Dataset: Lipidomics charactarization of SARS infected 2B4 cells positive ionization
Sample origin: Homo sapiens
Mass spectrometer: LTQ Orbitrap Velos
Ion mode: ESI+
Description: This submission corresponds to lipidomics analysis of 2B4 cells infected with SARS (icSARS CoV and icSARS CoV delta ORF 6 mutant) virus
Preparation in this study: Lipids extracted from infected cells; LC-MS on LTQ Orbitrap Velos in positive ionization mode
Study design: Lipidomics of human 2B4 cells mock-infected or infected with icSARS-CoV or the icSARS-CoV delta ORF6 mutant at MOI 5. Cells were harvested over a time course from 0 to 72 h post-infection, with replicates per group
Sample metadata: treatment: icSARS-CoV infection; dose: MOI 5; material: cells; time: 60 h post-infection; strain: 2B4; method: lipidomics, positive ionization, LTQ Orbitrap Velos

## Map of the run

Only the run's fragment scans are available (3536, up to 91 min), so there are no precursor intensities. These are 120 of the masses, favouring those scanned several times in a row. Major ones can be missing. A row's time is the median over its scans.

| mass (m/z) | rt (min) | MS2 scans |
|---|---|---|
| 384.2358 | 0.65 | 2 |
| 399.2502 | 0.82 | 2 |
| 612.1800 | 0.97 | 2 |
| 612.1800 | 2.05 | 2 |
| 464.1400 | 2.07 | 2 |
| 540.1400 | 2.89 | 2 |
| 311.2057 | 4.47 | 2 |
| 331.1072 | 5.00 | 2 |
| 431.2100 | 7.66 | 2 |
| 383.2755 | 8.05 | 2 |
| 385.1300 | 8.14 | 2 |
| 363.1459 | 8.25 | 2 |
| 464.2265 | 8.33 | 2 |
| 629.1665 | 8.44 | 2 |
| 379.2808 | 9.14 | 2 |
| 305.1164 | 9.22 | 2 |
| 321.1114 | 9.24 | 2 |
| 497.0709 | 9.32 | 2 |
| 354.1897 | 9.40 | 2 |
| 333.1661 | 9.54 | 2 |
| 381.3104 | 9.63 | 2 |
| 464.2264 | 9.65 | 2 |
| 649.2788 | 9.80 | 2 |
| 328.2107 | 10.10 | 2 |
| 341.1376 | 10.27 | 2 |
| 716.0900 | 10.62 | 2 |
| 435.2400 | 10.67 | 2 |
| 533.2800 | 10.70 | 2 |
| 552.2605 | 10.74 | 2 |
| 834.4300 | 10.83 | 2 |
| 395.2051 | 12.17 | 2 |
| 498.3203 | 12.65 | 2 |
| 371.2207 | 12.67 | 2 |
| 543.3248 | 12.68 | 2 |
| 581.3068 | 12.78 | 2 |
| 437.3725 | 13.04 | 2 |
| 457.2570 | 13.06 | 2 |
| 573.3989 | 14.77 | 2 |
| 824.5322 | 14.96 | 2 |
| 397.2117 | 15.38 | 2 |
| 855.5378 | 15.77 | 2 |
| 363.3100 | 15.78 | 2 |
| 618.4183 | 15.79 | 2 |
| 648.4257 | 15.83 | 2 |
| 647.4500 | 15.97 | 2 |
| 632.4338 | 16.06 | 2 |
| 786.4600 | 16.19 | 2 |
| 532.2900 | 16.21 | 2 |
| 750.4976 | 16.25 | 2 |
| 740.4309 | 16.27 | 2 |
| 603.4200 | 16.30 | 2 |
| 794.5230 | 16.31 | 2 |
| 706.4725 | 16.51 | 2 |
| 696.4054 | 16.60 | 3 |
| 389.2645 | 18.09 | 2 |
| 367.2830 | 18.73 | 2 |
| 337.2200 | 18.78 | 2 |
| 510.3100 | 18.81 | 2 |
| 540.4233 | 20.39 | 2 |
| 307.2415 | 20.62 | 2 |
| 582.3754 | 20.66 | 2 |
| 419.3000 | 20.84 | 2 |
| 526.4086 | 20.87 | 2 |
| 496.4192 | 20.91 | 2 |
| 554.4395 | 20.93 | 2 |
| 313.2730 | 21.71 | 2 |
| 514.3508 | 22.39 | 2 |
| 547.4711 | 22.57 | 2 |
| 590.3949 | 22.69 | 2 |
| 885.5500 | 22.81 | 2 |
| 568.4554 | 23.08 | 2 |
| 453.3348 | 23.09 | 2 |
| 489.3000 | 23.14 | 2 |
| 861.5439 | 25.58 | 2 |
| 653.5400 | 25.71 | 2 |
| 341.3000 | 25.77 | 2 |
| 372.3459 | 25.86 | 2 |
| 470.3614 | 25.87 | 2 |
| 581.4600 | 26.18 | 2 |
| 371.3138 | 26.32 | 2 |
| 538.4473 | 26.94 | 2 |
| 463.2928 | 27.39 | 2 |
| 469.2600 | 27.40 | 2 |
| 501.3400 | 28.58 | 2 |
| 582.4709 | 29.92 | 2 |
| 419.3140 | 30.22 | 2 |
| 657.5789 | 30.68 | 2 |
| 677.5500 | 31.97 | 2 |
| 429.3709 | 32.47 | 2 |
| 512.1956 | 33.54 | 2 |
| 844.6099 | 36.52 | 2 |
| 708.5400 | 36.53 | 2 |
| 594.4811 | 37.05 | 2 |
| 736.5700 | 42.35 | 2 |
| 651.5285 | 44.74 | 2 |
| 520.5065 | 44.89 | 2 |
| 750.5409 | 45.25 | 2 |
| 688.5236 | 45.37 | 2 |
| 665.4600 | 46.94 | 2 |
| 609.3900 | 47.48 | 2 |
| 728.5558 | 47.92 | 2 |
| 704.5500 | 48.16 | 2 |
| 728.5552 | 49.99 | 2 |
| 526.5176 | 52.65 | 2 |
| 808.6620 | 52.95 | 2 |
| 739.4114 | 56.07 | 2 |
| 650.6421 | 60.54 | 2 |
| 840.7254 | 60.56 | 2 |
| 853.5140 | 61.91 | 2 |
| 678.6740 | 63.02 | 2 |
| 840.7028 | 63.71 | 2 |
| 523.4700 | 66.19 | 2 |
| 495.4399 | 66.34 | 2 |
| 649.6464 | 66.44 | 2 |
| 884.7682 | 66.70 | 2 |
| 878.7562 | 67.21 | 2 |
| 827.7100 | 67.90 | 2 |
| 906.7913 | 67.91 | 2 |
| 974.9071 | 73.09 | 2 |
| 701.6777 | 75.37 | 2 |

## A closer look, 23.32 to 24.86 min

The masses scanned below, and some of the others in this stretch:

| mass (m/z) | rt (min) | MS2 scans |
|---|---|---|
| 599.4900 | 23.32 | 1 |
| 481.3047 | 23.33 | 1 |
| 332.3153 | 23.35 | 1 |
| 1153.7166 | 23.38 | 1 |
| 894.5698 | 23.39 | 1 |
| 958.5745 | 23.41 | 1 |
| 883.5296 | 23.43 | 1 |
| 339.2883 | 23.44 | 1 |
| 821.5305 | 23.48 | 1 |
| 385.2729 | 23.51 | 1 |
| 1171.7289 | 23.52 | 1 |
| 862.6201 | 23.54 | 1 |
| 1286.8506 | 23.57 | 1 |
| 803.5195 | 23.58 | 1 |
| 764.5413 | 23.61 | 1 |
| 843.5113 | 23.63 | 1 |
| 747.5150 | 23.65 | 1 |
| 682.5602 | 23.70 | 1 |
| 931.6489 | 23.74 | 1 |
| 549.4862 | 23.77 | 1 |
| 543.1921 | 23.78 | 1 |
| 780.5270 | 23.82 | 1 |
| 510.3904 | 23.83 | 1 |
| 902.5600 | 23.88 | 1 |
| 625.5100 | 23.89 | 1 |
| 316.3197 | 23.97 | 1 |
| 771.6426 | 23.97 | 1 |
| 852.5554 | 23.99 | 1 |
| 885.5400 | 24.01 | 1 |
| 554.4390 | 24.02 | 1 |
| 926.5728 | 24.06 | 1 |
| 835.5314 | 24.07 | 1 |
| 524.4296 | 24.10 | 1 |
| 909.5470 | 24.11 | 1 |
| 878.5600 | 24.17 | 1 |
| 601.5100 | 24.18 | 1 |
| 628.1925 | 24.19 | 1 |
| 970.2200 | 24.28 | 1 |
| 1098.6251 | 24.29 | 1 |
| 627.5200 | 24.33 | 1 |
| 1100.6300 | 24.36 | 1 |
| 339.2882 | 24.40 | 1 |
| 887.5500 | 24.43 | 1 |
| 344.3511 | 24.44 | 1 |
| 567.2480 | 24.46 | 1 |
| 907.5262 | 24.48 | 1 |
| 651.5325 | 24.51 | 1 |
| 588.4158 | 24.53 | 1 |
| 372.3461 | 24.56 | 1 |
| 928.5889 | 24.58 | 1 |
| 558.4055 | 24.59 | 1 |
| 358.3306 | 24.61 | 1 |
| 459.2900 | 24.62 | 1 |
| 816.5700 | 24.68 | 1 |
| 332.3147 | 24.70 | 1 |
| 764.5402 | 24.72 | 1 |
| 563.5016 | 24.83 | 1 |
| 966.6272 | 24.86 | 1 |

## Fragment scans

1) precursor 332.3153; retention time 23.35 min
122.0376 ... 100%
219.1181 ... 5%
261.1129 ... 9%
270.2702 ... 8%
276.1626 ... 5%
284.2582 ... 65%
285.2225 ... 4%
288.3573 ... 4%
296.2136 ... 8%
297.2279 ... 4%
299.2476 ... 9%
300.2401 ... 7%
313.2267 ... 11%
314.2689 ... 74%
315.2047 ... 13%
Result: Tentative composition C19H42NO3+. A better scan would help confirm this.

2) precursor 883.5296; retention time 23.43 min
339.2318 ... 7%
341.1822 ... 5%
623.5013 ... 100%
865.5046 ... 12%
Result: Likely formula C47H79O13P ([M+H]+, ion C47H80O13P+).
Assigned peaks:
- 339.2318 C23H31O2+

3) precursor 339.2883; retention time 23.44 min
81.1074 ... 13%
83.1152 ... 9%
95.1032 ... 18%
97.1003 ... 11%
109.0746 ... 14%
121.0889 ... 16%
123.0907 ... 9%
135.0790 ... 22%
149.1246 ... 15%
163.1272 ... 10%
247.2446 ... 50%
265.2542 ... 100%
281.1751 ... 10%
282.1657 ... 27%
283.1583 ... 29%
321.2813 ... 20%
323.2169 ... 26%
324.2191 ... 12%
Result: Tentative composition C21H39O3+. Much of the strong signal is not assigned to this ion.

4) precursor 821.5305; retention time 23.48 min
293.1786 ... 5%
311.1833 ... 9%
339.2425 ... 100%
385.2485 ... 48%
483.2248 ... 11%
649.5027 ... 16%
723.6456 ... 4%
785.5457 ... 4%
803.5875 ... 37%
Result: Likely formula C46H77O10P ([M+H]+, ion C46H78O10P+). A better scan would help confirm this.
Assigned peaks:
- 311.1833 C17H27O5+
- 385.2485 C21H38O4P+
- 649.5027 C39H69O7+

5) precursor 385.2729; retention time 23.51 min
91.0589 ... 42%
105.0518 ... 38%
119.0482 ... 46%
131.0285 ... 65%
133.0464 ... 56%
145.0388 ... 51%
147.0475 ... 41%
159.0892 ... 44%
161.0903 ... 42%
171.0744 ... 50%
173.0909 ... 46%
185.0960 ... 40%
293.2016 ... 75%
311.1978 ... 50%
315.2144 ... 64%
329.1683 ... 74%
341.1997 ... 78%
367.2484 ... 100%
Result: Tentative composition C25H37O3+. A better scan would help confirm this. Much of the strong signal is not assigned to this ion.

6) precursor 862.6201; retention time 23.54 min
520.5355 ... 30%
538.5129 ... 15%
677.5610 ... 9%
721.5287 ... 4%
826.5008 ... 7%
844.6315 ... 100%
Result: Tentative composition C46H88NO13+. A better scan would help confirm this. Much of the strong signal is not assigned to this ion.

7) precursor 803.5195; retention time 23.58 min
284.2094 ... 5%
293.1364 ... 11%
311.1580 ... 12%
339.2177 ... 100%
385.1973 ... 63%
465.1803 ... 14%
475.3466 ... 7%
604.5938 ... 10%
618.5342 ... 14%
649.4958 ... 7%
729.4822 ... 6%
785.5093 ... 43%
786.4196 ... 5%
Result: Tentative composition C46H76O9P+. Another ion of the same compound would help confirm this.
Assigned peaks:
- 293.1364 C16H21O5+
- 339.2177 C19H31O5+
- 385.1973 C16H34O8P+
- 618.5342 C43H70O2+•
- 649.4958 C39H70O5P+
- 729.4822 C43H70O7P+
- 785.5093 C46H74O8P+

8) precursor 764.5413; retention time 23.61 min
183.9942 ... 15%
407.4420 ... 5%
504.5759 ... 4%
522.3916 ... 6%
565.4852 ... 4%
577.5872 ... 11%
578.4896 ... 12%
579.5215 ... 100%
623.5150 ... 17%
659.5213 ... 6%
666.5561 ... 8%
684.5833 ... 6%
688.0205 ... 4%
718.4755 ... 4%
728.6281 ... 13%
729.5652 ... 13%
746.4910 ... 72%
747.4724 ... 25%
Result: Tentative composition C40H79NO10P+.
Assigned peaks:
- 522.3916 C27H57NO6P+
- 623.5150 C38H72O4P+

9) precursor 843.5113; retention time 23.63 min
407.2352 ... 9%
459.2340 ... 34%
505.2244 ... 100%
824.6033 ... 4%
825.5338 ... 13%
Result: Tentative composition C46H77NaO10P+. A better scan would help confirm this.

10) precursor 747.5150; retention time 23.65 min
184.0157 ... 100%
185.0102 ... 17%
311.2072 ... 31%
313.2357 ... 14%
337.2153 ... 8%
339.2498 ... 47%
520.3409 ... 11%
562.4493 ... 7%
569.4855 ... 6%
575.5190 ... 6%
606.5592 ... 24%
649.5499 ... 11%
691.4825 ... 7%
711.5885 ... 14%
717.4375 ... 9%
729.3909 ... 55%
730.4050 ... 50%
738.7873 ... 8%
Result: Tentative composition C40H76O10P+. Another ion of the same compound would help confirm this.

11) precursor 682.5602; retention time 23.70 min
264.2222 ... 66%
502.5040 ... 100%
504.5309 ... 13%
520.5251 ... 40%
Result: Tentative composition C40H76NO7+. A better scan would help confirm this.

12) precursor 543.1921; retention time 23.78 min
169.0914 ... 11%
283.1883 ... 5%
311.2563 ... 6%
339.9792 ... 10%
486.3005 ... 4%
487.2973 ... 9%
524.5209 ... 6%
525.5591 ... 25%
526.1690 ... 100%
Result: Tentative formulas, best first: C23H35N4O7S2+, score 0.11. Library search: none.

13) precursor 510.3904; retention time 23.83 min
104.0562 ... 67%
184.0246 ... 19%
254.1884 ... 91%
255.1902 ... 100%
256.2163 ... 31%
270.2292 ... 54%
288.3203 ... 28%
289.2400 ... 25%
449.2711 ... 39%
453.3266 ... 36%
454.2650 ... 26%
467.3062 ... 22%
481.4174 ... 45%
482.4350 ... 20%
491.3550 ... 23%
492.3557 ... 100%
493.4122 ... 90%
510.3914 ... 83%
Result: Ion formula C26H57NO6P+; adduct and structure open. A better scan would help confirm this.

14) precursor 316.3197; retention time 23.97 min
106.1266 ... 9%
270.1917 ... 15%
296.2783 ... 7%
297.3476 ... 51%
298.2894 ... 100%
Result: Tentative composition C19H42NO2+.

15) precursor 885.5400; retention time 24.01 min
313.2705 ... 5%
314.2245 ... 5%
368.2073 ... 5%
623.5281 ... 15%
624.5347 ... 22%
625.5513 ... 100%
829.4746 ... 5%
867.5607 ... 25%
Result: Tentatively the lipid PI 38:6 (C47H79O13P, [M+H]+). What was isolated is the M+2 isotope of that ion.

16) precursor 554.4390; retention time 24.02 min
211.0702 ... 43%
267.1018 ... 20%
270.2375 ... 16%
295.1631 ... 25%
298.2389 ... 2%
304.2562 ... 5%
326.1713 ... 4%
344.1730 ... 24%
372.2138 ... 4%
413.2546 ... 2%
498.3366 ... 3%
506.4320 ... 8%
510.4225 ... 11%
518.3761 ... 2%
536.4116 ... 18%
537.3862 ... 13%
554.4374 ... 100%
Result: Tentative composition C32H60NO6+. A better scan would help confirm this.

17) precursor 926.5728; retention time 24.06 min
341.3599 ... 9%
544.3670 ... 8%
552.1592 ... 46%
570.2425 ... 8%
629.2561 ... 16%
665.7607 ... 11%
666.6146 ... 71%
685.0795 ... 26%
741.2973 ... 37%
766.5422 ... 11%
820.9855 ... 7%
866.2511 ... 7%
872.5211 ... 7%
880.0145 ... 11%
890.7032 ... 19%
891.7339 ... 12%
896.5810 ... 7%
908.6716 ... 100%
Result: Tentative composition C49H85NO13P+. A better scan would help confirm this. Much of the strong signal is not assigned to this ion.

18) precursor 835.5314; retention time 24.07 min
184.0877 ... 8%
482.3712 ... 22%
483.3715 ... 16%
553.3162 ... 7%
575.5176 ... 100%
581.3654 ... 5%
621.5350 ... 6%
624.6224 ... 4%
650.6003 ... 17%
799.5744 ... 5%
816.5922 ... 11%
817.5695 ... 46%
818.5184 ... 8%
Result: Tentative composition C43H80O13P+. A better scan would help confirm this.
Assigned peaks:
- 581.3654 C32H53O9+
- 621.5350 C39H74O3P+

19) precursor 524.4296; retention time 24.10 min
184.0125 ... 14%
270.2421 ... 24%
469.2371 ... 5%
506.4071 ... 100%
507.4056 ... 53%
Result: Tentative composition C31H58NO5+. A better scan would help confirm this.

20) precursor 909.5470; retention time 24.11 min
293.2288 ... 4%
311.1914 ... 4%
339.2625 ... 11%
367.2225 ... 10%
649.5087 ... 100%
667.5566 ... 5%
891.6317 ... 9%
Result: Likely formula C49H81O13P ([M+H]+, ion C49H82O13P+).
Assigned peaks:
- 367.2225 C17H36O6P+

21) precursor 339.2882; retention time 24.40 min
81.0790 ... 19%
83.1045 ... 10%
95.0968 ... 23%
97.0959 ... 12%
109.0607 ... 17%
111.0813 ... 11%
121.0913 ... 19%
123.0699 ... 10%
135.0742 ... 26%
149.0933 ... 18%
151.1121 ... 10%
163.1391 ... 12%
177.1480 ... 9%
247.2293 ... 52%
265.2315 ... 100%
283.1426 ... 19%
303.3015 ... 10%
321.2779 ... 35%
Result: Tentative composition C21H39O3+. Much of the strong signal is not assigned to this ion.

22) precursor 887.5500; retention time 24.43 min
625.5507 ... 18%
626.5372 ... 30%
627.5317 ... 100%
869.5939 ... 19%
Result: Tentatively the lipid PI 38:5 (C47H81O13P, [M+H]+). What was isolated is the M+2 isotope of that ion.

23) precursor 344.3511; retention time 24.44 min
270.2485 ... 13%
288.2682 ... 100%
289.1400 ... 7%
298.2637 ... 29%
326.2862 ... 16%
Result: Tentative composition C21H46NO2+. Much of the strong signal is not assigned to this ion.

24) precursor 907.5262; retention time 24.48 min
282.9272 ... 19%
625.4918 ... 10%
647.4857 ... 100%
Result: Likely formula C47H81O13P ([M+Na]+, ion C47H81NaO13P+). A better scan would help confirm this.

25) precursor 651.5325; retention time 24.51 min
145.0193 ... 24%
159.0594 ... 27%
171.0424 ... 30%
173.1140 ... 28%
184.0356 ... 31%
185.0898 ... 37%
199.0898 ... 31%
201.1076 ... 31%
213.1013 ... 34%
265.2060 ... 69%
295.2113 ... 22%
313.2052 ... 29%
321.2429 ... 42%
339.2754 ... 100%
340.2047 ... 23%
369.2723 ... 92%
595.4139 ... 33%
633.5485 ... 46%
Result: Ion formula C43H71O4+; adduct and structure open. A better scan would help confirm this. Much of the strong signal is not assigned to this ion.

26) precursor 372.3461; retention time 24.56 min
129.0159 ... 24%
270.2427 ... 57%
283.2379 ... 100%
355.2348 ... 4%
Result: Tentative composition C22H46NO3+. A better scan would help confirm this. Much of the strong signal is not assigned to this ion.

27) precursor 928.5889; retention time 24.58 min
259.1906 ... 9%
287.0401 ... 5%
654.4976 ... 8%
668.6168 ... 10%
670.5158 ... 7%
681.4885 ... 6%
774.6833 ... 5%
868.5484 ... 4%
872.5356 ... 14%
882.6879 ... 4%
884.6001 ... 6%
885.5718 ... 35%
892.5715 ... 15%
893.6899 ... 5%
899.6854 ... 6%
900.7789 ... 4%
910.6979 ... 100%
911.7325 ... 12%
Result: Tentative composition C49H87NO13P+. A better scan would help confirm this. Much of the strong signal is not assigned to this ion.

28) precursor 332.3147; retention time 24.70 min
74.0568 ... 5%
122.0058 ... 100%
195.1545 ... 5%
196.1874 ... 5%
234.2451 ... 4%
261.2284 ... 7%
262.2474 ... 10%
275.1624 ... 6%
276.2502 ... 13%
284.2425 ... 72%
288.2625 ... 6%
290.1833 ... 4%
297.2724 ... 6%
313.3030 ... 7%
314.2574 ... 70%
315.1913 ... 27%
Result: Tentative composition C19H42NO3+. Much of the strong signal is not assigned to this ion.

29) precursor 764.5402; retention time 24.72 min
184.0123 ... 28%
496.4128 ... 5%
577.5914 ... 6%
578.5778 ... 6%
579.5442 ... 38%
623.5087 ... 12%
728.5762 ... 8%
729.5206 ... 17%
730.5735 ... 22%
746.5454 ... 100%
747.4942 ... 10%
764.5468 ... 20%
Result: Tentative composition C40H79NO10P+. Much of the strong signal is not assigned to this ion.

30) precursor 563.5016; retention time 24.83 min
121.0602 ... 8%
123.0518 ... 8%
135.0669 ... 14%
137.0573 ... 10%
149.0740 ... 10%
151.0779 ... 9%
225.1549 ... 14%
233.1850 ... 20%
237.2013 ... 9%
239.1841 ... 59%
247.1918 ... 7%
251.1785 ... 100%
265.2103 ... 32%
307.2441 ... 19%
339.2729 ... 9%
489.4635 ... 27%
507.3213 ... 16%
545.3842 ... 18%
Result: Tentative composition C36H67O4+. A better scan would help confirm this.

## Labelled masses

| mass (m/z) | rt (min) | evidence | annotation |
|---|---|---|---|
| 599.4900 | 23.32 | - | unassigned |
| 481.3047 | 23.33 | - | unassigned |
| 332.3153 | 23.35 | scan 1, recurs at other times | tentatively C19H42NO3+ (perhaps background, or a peak's tail) |
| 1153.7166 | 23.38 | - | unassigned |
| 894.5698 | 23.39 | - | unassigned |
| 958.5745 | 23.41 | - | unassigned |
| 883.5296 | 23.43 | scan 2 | probably C47H79O13P [M+H]+ |
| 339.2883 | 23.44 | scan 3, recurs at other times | tentatively C21H39O3+ (the spectrum may be mixed) (perhaps background, or a peak's tail) |
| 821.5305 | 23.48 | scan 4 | probably C46H77O10P [M+H]+ |
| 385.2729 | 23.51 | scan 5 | tentatively C25H37O3+ (the spectrum may be mixed) |
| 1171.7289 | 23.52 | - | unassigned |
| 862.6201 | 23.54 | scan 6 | tentatively C46H88NO13+ (the spectrum may be mixed) |
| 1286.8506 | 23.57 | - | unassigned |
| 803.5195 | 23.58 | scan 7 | tentatively C46H76O9P+ |
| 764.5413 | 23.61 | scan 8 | tentatively C40H79NO10P+ |
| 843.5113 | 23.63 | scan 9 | tentatively C46H77NaO10P+ |
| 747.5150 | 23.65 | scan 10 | tentatively C40H76O10P+ |
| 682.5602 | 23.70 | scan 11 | tentatively C40H76NO7+ |
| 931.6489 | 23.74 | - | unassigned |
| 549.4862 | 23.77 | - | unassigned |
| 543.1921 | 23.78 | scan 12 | unassigned |
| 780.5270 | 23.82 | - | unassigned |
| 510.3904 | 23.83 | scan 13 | probably C26H57NO6P+ |
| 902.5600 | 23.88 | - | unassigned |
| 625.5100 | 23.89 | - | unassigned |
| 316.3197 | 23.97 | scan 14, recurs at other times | tentatively C19H42NO2+ (perhaps background, or a peak's tail) |
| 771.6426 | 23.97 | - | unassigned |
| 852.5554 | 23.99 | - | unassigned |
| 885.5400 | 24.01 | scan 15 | perhaps an isotope peak of C47H80O13P+ |
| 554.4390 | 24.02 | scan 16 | tentatively C32H60NO6+ |
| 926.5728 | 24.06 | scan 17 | tentatively C49H85NO13P+ (the spectrum may be mixed) |
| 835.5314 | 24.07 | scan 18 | tentatively C43H80O13P+ |
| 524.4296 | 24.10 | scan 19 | tentatively C31H58NO5+ |
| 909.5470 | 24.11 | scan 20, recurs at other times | probably C49H81O13P [M+H]+ (perhaps background, or a peak's tail) |
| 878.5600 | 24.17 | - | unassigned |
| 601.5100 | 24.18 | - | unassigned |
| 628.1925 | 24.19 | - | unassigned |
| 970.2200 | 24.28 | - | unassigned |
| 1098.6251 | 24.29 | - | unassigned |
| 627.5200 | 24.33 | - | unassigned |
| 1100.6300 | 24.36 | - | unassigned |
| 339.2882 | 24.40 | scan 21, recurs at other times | tentatively C21H39O3+ (the spectrum may be mixed) (perhaps background, or a peak's tail) |
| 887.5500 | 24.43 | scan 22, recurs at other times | perhaps an isotope peak of C47H82O13P+ (perhaps background, or a peak's tail) |
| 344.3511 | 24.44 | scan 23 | tentatively C21H46NO2+ (the spectrum may be mixed) |
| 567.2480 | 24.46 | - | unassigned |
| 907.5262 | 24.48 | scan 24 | probably C47H81O13P [M+Na]+ |
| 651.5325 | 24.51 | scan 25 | probably C43H71O4+ (the spectrum may be mixed) |
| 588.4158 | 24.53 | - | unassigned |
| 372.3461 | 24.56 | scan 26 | tentatively C22H46NO3+ (the spectrum may be mixed) |
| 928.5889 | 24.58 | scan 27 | tentatively C49H87NO13P+ (the spectrum may be mixed) |
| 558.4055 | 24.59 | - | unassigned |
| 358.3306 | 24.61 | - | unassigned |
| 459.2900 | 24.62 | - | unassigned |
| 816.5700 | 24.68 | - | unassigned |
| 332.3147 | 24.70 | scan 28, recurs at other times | tentatively C19H42NO3+ (the spectrum may be mixed) (perhaps background, or a peak's tail) |
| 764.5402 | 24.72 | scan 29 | tentatively C40H79NO10P+ (the spectrum may be mixed) |
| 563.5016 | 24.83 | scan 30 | tentatively C36H67O4+ |
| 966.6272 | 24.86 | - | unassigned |